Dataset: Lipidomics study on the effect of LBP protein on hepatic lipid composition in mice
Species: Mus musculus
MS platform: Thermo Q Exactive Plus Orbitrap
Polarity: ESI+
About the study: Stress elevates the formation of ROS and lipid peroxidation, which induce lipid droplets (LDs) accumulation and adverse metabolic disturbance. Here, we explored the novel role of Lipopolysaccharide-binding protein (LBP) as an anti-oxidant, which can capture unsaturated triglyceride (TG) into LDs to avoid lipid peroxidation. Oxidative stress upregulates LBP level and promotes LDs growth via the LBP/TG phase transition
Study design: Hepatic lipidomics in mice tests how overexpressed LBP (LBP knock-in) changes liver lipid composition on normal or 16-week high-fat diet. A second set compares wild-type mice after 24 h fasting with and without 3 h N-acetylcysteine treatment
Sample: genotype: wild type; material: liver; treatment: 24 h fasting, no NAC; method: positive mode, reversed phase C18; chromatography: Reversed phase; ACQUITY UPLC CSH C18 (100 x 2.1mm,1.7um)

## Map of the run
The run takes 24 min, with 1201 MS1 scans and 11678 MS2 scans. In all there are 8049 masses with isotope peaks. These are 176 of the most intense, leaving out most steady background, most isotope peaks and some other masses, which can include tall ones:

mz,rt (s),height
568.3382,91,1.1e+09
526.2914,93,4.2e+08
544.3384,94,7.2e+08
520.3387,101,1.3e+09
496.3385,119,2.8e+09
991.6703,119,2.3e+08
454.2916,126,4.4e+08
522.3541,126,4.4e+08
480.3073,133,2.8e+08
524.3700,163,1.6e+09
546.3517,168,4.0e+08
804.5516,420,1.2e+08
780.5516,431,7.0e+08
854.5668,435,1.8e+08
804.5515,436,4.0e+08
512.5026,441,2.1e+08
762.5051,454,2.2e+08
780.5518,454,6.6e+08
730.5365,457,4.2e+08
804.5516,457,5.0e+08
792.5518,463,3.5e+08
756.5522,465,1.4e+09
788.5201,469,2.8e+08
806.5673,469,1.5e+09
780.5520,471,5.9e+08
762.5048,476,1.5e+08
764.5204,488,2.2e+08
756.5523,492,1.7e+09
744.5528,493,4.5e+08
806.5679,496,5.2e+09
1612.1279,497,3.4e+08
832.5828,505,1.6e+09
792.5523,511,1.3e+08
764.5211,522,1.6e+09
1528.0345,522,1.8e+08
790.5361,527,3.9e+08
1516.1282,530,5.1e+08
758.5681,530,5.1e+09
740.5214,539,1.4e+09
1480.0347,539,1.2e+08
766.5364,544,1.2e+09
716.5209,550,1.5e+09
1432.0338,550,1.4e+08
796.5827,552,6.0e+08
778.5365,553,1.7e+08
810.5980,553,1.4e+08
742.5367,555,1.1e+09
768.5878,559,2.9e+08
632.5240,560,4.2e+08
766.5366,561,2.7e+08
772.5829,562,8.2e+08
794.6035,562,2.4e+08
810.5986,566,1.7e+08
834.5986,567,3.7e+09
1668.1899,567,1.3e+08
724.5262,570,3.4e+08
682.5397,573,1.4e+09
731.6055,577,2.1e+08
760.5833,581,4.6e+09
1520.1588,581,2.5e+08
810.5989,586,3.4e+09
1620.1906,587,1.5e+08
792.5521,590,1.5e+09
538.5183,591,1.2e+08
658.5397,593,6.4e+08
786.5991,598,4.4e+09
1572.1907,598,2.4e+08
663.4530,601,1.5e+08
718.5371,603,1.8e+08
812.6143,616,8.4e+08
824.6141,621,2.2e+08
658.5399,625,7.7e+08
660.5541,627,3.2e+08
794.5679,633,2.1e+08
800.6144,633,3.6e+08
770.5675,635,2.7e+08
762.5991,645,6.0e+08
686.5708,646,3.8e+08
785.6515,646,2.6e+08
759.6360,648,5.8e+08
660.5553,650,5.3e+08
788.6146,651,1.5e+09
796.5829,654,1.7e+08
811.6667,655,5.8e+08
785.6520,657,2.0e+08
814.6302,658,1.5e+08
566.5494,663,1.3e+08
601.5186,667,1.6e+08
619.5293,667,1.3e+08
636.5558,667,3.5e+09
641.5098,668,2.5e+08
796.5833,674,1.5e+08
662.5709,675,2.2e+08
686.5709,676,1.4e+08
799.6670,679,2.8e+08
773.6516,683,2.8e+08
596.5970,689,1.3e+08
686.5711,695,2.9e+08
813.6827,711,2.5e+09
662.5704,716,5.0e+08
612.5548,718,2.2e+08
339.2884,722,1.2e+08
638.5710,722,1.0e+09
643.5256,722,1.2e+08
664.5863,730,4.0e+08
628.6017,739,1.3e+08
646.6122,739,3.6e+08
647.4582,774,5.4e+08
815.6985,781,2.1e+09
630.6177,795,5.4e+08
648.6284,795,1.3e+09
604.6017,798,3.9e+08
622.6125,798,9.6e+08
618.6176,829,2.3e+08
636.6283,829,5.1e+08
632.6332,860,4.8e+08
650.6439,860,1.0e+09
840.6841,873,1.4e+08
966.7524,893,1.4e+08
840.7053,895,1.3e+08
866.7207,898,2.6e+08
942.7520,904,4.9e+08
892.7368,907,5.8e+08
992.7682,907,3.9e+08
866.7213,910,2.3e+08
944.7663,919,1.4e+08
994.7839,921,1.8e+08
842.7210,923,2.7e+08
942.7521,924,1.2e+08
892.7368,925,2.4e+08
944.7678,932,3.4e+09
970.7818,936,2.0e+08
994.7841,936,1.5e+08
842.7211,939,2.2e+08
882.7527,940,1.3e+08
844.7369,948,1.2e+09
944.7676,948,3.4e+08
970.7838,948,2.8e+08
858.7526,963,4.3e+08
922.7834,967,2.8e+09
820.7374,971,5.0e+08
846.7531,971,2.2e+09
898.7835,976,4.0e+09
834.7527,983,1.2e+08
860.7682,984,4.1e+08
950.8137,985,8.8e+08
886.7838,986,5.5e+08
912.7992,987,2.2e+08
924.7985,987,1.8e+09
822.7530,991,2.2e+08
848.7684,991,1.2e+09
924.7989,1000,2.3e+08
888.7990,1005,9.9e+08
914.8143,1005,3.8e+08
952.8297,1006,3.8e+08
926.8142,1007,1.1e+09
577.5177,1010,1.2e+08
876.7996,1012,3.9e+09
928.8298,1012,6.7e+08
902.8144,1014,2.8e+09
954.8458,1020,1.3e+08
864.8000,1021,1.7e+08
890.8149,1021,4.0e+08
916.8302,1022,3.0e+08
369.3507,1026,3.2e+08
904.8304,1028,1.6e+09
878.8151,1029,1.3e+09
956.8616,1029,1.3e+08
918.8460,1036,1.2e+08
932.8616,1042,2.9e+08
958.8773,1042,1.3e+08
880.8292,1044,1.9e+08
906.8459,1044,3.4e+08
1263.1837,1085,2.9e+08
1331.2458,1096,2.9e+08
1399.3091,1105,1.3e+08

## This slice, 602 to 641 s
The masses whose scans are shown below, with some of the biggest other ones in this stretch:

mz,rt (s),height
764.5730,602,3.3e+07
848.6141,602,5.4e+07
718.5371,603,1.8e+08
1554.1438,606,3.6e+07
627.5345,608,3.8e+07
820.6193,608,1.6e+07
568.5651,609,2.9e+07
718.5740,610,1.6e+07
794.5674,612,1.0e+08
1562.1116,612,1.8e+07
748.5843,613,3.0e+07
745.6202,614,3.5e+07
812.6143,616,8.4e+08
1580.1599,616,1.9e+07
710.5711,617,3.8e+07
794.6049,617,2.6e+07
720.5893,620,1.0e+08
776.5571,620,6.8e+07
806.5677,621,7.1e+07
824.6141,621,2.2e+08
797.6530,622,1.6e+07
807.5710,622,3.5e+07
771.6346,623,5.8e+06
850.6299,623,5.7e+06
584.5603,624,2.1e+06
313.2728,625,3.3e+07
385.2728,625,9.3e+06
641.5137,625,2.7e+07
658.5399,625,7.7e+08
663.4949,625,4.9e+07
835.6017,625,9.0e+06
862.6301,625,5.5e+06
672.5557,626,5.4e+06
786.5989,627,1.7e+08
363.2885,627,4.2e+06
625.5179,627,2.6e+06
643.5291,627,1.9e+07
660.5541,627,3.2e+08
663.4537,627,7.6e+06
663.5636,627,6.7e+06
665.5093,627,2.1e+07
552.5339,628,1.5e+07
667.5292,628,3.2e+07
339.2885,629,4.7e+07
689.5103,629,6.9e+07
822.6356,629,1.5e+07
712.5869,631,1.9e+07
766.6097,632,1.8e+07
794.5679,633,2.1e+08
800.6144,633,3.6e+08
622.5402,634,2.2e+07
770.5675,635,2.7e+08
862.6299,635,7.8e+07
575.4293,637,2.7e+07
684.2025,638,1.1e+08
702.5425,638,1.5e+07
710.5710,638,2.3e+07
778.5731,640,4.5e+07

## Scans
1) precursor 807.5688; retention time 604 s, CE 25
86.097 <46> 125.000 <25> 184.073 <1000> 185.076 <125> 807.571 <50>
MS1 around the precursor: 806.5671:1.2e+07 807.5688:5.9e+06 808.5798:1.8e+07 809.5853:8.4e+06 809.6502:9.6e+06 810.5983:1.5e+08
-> Probably PC 38:6, C46H80NO8P, as [M+H]+. The selected precursor is its M+1 isotope peak. Estimated probability 0.88.

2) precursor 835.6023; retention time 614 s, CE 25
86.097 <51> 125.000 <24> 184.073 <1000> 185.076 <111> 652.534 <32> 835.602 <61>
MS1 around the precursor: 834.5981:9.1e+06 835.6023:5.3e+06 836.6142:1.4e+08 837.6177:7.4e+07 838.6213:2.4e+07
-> Lipid PC 40:6 (C48H84NO8P, [M+H]+); chains and positions are not fixed. The selected precursor is its M+1 isotope peak. Estimated probability 0.91.

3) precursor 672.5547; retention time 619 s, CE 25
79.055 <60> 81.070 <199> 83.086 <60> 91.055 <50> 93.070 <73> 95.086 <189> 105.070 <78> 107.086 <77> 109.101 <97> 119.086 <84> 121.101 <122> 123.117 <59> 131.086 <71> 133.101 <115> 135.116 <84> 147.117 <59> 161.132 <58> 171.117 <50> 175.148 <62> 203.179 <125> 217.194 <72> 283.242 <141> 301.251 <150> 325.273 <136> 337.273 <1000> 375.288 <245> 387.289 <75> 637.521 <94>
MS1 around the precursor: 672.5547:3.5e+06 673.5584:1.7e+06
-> Lipid: DG 18:2_21:4 (C42H70O5, [M+NH4]+).
Annotated peaks: m/z 637.521 C42H69O4+ (loss of H2O + NH3); m/z 387.289 C25H39O3+; m/z 325.273 C20H37O3+; m/z 283.242 C21H31+; m/z 203.179 C15H23+; m/z 175.148 C13H19+; m/z 171.117 C13H15+; m/z 147.117 C11H15+; m/z 135.116 C10H15+; m/z 133.101 C10H13+; m/z 131.086 C10H11+; m/z 123.117 C9H15+; m/z 121.101 C9H13+; m/z 119.086 C9H11+; m/z 109.101 C8H13+; m/z 107.086 C8H11+; m/z 105.070 C8H9+; m/z 95.086 C7H11+; m/z 93.070 C7H9+; m/z 91.055 C7H7+; m/z 83.086 C6H11+; m/z 81.070 C6H9+; m/z 79.055 C6H7+

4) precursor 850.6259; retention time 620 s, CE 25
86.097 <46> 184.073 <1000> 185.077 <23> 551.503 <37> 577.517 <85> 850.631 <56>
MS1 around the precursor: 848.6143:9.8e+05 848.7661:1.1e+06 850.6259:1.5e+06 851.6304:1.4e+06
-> The ion is C49H89NO8P+. Estimated probability 0.98. Class: Glycerophospholipids.
Annotated peaks: m/z 850.631 C49H89NO8P+ (precursor); m/z 184.073 C5H15NO4P+; m/z 86.097 C5H12N+

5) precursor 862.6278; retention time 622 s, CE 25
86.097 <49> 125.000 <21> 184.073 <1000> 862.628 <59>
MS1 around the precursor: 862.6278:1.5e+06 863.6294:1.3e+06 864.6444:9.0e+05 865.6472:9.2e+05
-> Ion C50H89NO8P+, likely [M+H]+ of C50H88NO8P; structure open. Estimated probability 0.93. Class: Glycerophospholipids.
Annotated peaks: m/z 862.628 C50H89NO8P+ (precursor); m/z 184.073 C5H15NO4P+; m/z 86.097 C5H12N+

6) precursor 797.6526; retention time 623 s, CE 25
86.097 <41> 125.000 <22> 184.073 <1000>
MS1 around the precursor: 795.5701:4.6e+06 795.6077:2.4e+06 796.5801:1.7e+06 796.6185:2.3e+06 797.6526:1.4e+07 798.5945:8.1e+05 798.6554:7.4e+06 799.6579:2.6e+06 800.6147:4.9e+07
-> Lipid SM 41:3;O2 (C46H89N2O6P, [M+H]+); chains and positions are not fixed. Estimated probability 0.98.
Annotated peaks: m/z 184.073 C5H15NO4P+; m/z 86.097 C5H12N+

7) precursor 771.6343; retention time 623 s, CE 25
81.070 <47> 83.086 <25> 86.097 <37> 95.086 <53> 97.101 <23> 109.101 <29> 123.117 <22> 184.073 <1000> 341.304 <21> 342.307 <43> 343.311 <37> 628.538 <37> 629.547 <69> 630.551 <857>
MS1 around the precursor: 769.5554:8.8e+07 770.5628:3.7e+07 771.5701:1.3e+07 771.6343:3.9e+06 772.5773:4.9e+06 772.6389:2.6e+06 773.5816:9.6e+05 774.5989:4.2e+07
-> A weak lead: SM 39:2;O2, C44H87N2O6P, [M+H]+. Estimated probability 0.55. The spectrum may be mixed.
Annotated peaks: m/z 184.073 C5H15NO4P+; m/z 95.086 C7H11+; m/z 81.070 C6H9+

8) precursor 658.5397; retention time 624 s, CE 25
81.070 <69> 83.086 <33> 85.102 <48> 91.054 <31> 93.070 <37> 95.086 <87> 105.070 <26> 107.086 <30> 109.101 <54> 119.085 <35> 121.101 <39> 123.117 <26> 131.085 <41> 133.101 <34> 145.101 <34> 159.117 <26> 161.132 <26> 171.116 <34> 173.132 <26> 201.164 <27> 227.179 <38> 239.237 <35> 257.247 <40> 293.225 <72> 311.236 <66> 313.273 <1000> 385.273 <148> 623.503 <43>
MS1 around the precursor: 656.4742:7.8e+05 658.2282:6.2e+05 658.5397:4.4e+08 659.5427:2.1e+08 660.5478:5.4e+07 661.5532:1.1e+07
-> The fragments point to diacylglycerol: DG 16:0_22:6, C41H68O5, [M+NH4]+.
Annotated peaks: m/z 623.503 C41H67O4+ (loss of H2O + NH3); m/z 257.247 C16H33O2+; m/z 131.085 C10H11+; m/z 109.101 C8H13+; m/z 95.086 C7H11+; m/z 85.102 C6H13+; m/z 81.070 C6H9+

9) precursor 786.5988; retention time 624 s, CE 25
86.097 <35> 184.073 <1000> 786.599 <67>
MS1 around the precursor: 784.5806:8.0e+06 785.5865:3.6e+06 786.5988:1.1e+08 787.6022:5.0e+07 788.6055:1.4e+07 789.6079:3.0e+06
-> The ion is C44H85NO8P+. Estimated probability 1.00. Class: Glycerophospholipids.
Annotated peaks: m/z 786.599 C44H85NO8P+ (precursor); m/z 184.073 C5H15NO4P+

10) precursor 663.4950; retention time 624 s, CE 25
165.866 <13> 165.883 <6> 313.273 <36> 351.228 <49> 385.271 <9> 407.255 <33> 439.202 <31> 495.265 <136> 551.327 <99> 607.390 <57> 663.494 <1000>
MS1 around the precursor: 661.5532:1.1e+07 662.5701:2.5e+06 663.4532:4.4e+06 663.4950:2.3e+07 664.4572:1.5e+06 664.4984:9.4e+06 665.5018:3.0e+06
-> Elutes with scan 8, and together they fit one molecule, C41H68O5, as [M+NH4]+ there and [M+Na]+ here. That would make the ion C41H68NaO5+.

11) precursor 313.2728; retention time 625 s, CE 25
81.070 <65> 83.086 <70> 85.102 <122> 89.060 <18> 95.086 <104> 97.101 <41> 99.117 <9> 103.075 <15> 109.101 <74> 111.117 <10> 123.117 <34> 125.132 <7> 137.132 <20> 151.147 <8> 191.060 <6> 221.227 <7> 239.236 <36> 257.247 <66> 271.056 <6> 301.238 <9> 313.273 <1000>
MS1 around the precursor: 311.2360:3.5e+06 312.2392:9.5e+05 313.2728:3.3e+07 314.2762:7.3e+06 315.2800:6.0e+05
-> The ion is C19H37O3+. Estimated probability 1.00. Class: Glycerolipids. May be an in-source fragment.
Annotated peaks: m/z 313.273 C19H37O3+ (precursor); m/z 257.247 C16H33O2+ (loss of C3H4O); m/z 221.227 C16H29+ (loss of C3H8O3); m/z 137.132 C10H17+; m/z 125.132 C9H17+; m/z 123.117 C9H15+; m/z 111.117 C8H15+; m/z 109.101 C8H13+; m/z 103.075 C5H11O2+; m/z 99.117 C7H15+; m/z 97.101 C7H13+; m/z 95.086 C7H11+; m/z 85.102 C6H13+; m/z 83.086 C6H11+; m/z 81.070 C6H9+

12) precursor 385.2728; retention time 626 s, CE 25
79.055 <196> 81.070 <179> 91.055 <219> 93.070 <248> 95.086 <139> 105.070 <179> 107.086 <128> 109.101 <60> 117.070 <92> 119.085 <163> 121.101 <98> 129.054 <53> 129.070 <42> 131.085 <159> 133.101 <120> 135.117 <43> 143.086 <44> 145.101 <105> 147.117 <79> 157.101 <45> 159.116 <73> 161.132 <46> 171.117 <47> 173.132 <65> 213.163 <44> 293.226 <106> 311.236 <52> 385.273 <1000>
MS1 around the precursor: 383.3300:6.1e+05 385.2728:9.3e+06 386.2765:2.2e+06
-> The ion is C25H37O3+. May be an in-source fragment. Estimated probability 1.00.
Annotated peaks: m/z 385.273 C25H37O3+ (precursor); m/z 311.236 C22H31O+ (loss of C3H6O2); m/z 293.226 C22H29+ (loss of C3H8O3); m/z 173.132 C13H17+; m/z 171.117 C13H15+; m/z 161.132 C12H17+; m/z 159.116 C12H15+; m/z 157.101 C12H13+; m/z 147.117 C11H15+; m/z 145.101 C11H13+; m/z 143.086 C11H11+; m/z 135.117 C10H15+; m/z 133.101 C10H13+; m/z 131.085 C10H11+; m/z 129.070 C10H9+; m/z 129.054 C6H9O3+; m/z 121.101 C9H13+; m/z 119.085 C9H11+; m/z 117.070 C9H9+; m/z 109.101 C8H13+; m/z 107.086 C8H11+; m/z 105.070 C8H9+; m/z 95.086 C7H11+; m/z 93.070 C7H9+; m/z 91.055 C7H7+; m/z 81.070 C6H9+; m/z 79.055 C6H7+

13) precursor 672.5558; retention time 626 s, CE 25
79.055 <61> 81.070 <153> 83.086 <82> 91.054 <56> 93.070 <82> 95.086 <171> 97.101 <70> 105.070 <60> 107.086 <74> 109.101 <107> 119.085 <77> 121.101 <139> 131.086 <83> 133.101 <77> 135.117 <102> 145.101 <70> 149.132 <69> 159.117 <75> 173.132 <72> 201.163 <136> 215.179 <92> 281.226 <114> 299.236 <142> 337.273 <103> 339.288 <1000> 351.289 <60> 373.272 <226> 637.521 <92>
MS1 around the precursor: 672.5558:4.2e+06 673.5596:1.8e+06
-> The fragments point to diacylglycerol: DG 18:1_21:5, C42H70O5, [M+NH4]+.
Annotated peaks: m/z 637.521 C42H69O4+ (loss of H2O + NH3); m/z 351.289 C22H39O3+; m/z 339.288 C21H39O3+; m/z 337.273 C21H37O3+; m/z 281.226 C21H29+; m/z 201.163 C15H21+; m/z 173.132 C13H17+; m/z 159.117 C12H15+; m/z 149.132 C11H17+; m/z 145.101 C11H13+; m/z 135.117 C10H15+; m/z 133.101 C10H13+; m/z 131.086 C10H11+; m/z 121.101 C9H13+; m/z 119.085 C9H11+; m/z 109.101 C8H13+; m/z 107.086 C8H11+; m/z 105.070 C8H9+; m/z 97.101 C7H13+; m/z 95.086 C7H11+; m/z 93.070 C7H9+; m/z 91.054 C7H7+; m/z 83.086 C6H11+; m/z 81.070 C6H9+; m/z 79.055 C6H7+

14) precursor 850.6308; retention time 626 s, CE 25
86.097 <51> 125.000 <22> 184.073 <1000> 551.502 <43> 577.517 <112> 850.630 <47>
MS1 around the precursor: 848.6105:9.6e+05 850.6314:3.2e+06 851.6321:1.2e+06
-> The ion is C49H89NO8P+. Estimated probability 0.98. Class: Glycerophospholipids.
Annotated peaks: m/z 850.630 C49H89NO8P+ (precursor); m/z 184.073 C5H15NO4P+; m/z 86.097 C5H12N+

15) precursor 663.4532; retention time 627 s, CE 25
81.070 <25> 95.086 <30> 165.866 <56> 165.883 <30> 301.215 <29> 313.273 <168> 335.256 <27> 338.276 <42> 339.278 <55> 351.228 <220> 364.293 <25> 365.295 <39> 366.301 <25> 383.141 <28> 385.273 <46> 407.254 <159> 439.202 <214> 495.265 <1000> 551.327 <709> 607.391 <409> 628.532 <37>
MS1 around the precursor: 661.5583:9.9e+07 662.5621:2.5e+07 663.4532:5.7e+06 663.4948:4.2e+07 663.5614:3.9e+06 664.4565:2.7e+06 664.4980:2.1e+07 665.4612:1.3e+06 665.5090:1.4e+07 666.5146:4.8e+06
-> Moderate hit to Tris(2,4-di-tert-butylphenyl)phosphate, c1(C(C)(C)C)cc(C(C)(C)C)ccc1OP(=O)(Oc1ccc(C(C)(C)C)cc1C(C)(C)C)Oc1ccc(C(C)(C)C)cc1C(C)(C)C; C42H63O4P as [M+H]+. The formula is firmer than the structure. (Organic acids and derivatives / Organic phosphoric acids and derivatives).
Annotated peaks: m/z 607.391 C38H56O4P+ (loss of C4H8); m/z 551.327 C34H48O4P+; m/z 495.265 C30H40O4P+; m/z 439.202 C26H32O4P+; m/z 383.141 C22H24O4P+

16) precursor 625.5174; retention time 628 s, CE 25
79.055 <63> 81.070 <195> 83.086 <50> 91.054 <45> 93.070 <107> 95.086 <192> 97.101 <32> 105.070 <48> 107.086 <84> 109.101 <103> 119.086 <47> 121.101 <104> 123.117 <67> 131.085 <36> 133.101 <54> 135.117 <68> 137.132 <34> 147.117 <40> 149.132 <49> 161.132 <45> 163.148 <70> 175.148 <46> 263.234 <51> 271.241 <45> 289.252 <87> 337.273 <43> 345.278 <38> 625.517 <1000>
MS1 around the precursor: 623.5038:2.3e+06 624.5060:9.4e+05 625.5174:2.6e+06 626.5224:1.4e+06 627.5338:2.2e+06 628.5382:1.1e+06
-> Ion C41H69O4+, likely [M+H-H2O]+ of C41H70O5; structure open. Estimated probability 0.88. Class: Glycerolipids.
Annotated peaks: m/z 625.517 C41H69O4+ (precursor); m/z 345.278 C23H37O2+; m/z 337.273 C21H37O3+; m/z 289.252 C20H33O+; m/z 271.241 C20H31+; m/z 175.148 C13H19+; m/z 163.148 C12H19+; m/z 161.132 C12H17+; m/z 149.132 C11H17+; m/z 147.117 C11H15+; m/z 137.132 C10H17+; m/z 135.117 C10H15+; m/z 133.101 C10H13+; m/z 131.085 C10H11+; m/z 123.117 C9H15+; m/z 121.101 C9H13+; m/z 119.086 C9H11+; m/z 109.101 C8H13+; m/z 107.086 C8H11+; m/z 105.070 C8H9+; m/z 97.101 C7H13+; m/z 95.086 C7H11+; m/z 93.070 C7H9+; m/z 91.054 C7H7+; m/z 83.086 C6H11+; m/z 81.070 C6H9+; m/z 79.055 C6H7+

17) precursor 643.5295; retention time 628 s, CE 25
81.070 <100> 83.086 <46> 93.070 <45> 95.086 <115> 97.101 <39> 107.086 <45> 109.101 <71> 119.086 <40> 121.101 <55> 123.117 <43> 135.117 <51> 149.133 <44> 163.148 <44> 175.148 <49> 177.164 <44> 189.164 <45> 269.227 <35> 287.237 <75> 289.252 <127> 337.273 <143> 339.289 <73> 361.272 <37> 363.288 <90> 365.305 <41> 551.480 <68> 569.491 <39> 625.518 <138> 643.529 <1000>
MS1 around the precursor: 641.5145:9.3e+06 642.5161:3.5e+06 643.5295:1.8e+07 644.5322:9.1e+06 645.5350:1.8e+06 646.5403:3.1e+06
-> Ion formula probably C41H71O5+. Estimated probability 0.68.
Annotated peaks: m/z 643.529 C41H71O5+ (precursor); m/z 625.518 C41H69O4+ (loss of H2O); m/z 569.491 C38H65O3+ (loss of C3H6O2); m/z 365.305 C23H41O3+; m/z 363.288 C23H39O3+; m/z 339.289 C21H39O3+; m/z 337.273 C21H37O3+; m/z 289.252 C20H33O+; m/z 287.237 C20H31O+; m/z 269.227 C20H29+; m/z 189.164 C14H21+; m/z 177.164 C13H21+; m/z 175.148 C13H19+; m/z 163.148 C12H19+; m/z 149.133 C11H17+; m/z 135.117 C10H15+; m/z 123.117 C9H15+; m/z 121.101 C9H13+; m/z 119.086 C9H11+; m/z 109.101 C8H13+; m/z 107.086 C8H11+; m/z 97.101 C7H13+; m/z 95.086 C7H11+; m/z 93.070 C7H9+; m/z 83.086 C6H11+; m/z 81.070 C6H9+

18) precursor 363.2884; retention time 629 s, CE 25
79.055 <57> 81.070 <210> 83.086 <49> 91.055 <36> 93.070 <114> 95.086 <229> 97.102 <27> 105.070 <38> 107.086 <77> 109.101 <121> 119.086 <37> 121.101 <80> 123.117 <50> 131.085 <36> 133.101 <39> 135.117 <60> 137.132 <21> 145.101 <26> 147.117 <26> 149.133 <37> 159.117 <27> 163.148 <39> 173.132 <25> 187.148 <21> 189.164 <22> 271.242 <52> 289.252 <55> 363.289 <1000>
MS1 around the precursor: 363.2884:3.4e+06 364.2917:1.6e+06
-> Elutes with scan 17, which has this ion among its fragments, so it may be a piece broken off in the ion source. From this scan alone: The ion is C23H39O3+. Estimated probability 1.00. Class: Glycerolipids.
Annotated peaks: m/z 363.289 C23H39O3+ (precursor); m/z 271.242 C20H31+ (loss of C3H8O3); m/z 189.164 C14H21+; m/z 187.148 C14H19+; m/z 173.132 C13H17+; m/z 163.148 C12H19+; m/z 159.117 C12H15+; m/z 149.133 C11H17+; m/z 147.117 C11H15+; m/z 145.101 C11H13+; m/z 137.132 C10H17+; m/z 135.117 C10H15+; m/z 133.101 C10H13+; m/z 131.085 C10H11+; m/z 123.117 C9H15+; m/z 121.101 C9H13+; m/z 119.086 C9H11+; m/z 109.101 C8H13+; m/z 107.086 C8H11+; m/z 105.070 C8H9+; m/z 97.102 C7H13+; m/z 95.086 C7H11+; m/z 93.070 C7H9+; m/z 91.055 C7H7+; m/z 83.086 C6H11+; m/z 81.070 C6H9+; m/z 79.055 C6H7+

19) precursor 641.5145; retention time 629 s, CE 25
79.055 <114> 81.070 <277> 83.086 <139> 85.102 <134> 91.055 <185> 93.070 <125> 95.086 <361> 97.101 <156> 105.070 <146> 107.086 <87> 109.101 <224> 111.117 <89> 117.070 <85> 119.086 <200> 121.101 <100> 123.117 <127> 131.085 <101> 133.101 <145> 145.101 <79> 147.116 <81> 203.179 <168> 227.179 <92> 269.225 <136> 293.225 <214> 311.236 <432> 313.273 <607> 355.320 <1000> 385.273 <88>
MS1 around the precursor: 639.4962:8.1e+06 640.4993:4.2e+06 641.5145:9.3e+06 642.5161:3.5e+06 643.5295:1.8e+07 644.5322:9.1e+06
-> Comes out with scan 8, and together they fit one molecule, C41H68O5, as [M+NH4]+ there and [M+H]+ here. That would make the ion C41H69O5+.
Annotated peaks: m/z 385.273 C25H37O3+; m/z 227.179 C17H23+; m/z 203.179 C15H23+; m/z 147.116 C11H15+; m/z 145.101 C11H13+; m/z 133.101 C10H13+; m/z 131.085 C10H11+; m/z 123.117 C9H15+; m/z 121.101 C9H13+; m/z 119.086 C9H11+; m/z 117.070 C9H9+; m/z 111.117 C8H15+; m/z 109.101 C8H13+; m/z 107.086 C8H11+; m/z 105.070 C8H9+; m/z 97.101 C7H13+; m/z 95.086 C7H11+; m/z 93.070 C7H9+; m/z 91.055 C7H7+; m/z 85.102 C6H13+; m/z 83.086 C6H11+; m/z 81.070 C6H9+; m/z 79.055 C6H7+

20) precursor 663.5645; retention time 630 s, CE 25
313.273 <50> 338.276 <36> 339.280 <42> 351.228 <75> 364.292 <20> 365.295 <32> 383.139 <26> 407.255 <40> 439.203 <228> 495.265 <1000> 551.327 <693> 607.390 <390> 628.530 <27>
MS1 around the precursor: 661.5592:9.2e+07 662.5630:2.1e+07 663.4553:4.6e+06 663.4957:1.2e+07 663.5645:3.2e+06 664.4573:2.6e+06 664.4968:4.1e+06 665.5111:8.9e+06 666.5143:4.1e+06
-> The ion is C40H75N2O5+. Another ion of the same compound would help confirm this. Some main peaks are unassigned, so the spectrum may be mixed. The spectrum may be mixed.

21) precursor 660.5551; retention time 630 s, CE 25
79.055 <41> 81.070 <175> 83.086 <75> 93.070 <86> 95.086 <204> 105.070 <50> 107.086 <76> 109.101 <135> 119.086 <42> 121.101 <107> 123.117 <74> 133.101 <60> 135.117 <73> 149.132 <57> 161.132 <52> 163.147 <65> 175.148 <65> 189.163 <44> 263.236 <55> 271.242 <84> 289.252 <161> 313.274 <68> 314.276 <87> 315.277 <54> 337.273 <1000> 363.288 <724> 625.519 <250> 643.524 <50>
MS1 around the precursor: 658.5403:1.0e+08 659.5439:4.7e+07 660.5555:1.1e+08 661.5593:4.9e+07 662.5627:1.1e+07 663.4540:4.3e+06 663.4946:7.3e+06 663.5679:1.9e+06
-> Elutes with scan 17, and the two masses fit one molecule, C41H70O5, as [M+H]+ there and [M+NH4]+ here. diacylglycerol; DG 18:2_20:3; C41H70O5; [M+NH4]+.
Annotated peaks: m/z 625.519 C41H69O4+ (loss of H2O + NH3); m/z 337.273 C21H37O3+; m/z 313.274 C19H37O3+; m/z 289.252 C20H33O+; m/z 271.242 C20H31+; m/z 189.163 C14H21+; m/z 175.148 C13H19+; m/z 161.132 C12H17+; m/z 149.132 C11H17+; m/z 135.117 C10H15+; m/z 133.101 C10H13+; m/z 123.117 C9H15+; m/z 121.101 C9H13+; m/z 119.086 C9H11+; m/z 109.101 C8H13+; m/z 107.086 C8H11+; m/z 105.070 C8H9+; m/z 95.086 C7H11+; m/z 93.070 C7H9+; m/z 83.086 C6H11+; m/z 81.070 C6H9+; m/z 79.055 C6H7+

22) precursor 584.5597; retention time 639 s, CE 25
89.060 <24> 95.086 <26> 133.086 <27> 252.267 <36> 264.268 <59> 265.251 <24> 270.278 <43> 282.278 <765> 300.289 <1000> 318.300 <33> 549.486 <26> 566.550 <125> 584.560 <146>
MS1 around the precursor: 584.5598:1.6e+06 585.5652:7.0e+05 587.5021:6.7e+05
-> The ion is C36H74NO4+.

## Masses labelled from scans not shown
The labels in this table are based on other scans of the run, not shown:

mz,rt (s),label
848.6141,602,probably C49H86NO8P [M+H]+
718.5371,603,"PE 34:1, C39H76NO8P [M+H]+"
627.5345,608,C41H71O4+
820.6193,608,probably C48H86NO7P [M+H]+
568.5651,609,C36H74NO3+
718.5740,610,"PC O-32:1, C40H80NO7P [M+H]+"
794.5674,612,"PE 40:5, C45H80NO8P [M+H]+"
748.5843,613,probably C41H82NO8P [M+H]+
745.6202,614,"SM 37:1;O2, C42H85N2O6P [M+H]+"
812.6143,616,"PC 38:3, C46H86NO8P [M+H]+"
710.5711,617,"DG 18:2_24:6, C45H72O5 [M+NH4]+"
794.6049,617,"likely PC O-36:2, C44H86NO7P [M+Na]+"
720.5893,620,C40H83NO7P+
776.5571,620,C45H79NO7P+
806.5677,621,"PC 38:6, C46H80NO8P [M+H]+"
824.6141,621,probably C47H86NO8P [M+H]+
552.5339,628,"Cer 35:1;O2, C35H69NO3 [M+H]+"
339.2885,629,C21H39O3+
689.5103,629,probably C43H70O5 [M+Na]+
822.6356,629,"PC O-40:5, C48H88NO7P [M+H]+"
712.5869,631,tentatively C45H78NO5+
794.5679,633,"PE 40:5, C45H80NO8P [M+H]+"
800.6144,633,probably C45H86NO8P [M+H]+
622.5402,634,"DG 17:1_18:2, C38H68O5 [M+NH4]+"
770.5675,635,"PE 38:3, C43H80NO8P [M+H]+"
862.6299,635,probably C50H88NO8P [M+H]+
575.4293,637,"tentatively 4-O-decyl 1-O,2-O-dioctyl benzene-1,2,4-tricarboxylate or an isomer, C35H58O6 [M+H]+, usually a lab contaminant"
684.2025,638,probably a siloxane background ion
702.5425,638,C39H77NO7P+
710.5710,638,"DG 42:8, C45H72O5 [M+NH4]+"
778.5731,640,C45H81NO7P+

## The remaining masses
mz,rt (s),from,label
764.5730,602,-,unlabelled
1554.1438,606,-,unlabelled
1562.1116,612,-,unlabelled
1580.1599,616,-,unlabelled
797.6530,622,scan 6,"SM 41:3;O2, C46H89N2O6P [M+H]+"
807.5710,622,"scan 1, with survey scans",probably an isotope peak of 806.5677
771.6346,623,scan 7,"tentatively SM 39:2;O2, C44H87N2O6P [M+H]+ (the spectrum may be mixed)"
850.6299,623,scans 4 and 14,C49H89NO8P+
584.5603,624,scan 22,probably C36H74NO4+
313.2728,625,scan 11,C19H37O3+
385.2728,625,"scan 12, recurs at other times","C25H37O3+ (perhaps background, or a peak's tail)"
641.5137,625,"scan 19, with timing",probably [M+H]+ of the molecule that gives 658.5399 (DG 16:0_22:6)
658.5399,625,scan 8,"DG 16:0_22:6, C41H68O5 [M+NH4]+"
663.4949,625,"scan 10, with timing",probably [M+Na]+ of the molecule that gives 658.5399 (DG 16:0_22:6)
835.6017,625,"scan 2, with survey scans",probably an isotope peak of 834.5985
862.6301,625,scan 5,probably C50H88NO8P [M+H]+
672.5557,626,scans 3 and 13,"DG 18:2_21:4, C42H70O5 [M+NH4]+"
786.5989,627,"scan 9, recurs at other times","C44H85NO8P+ (perhaps background, or a peak's tail)"
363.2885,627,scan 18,C23H39O3+
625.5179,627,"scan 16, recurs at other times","probably C41H70O5 [M+H-H2O]+ (perhaps background, or a peak's tail)"
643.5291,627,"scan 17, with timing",probably [M+H]+ of the molecule that gives 660.5541 (DG 18:2_20:3)
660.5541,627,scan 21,"DG 18:2_20:3, C41H70O5 [M+NH4]+"
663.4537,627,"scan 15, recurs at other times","tentatively Tris(2,4-di-tert-butylphenyl)phosphate or an isomer, C42H63O4P [M+H]+, usually a lab contaminant (perhaps background, or a peak's tail)"
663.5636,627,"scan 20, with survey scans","probably an isotope peak of 660.5541, and not the ion that its scan alone suggests"
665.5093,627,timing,probably [M+Na]+ of the molecule that gives 660.5541 (DG 18:2_20:3)
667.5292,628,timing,probably [M+H]+ of the molecule that gives 689.5103 (C43H70O5)
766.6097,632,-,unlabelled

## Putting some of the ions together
- At 625 s, 3 masses probably come from one molecule, DG 16:0_22:6 (C41H68O5): 658.5399 [M+NH4]+, 641.5137 [M+H]+ and 663.4949 [M+Na]+.
- At 627 s, 3 masses probably come from one molecule, DG 18:2_20:3 (C41H70O5): 660.5541 [M+NH4]+, 643.5291 [M+H]+ and 665.5093 [M+Na]+.
- At 629 s, 2 masses probably come from one molecule, C43H70O5: 689.5103 [M+Na]+ and 667.5292 [M+H]+.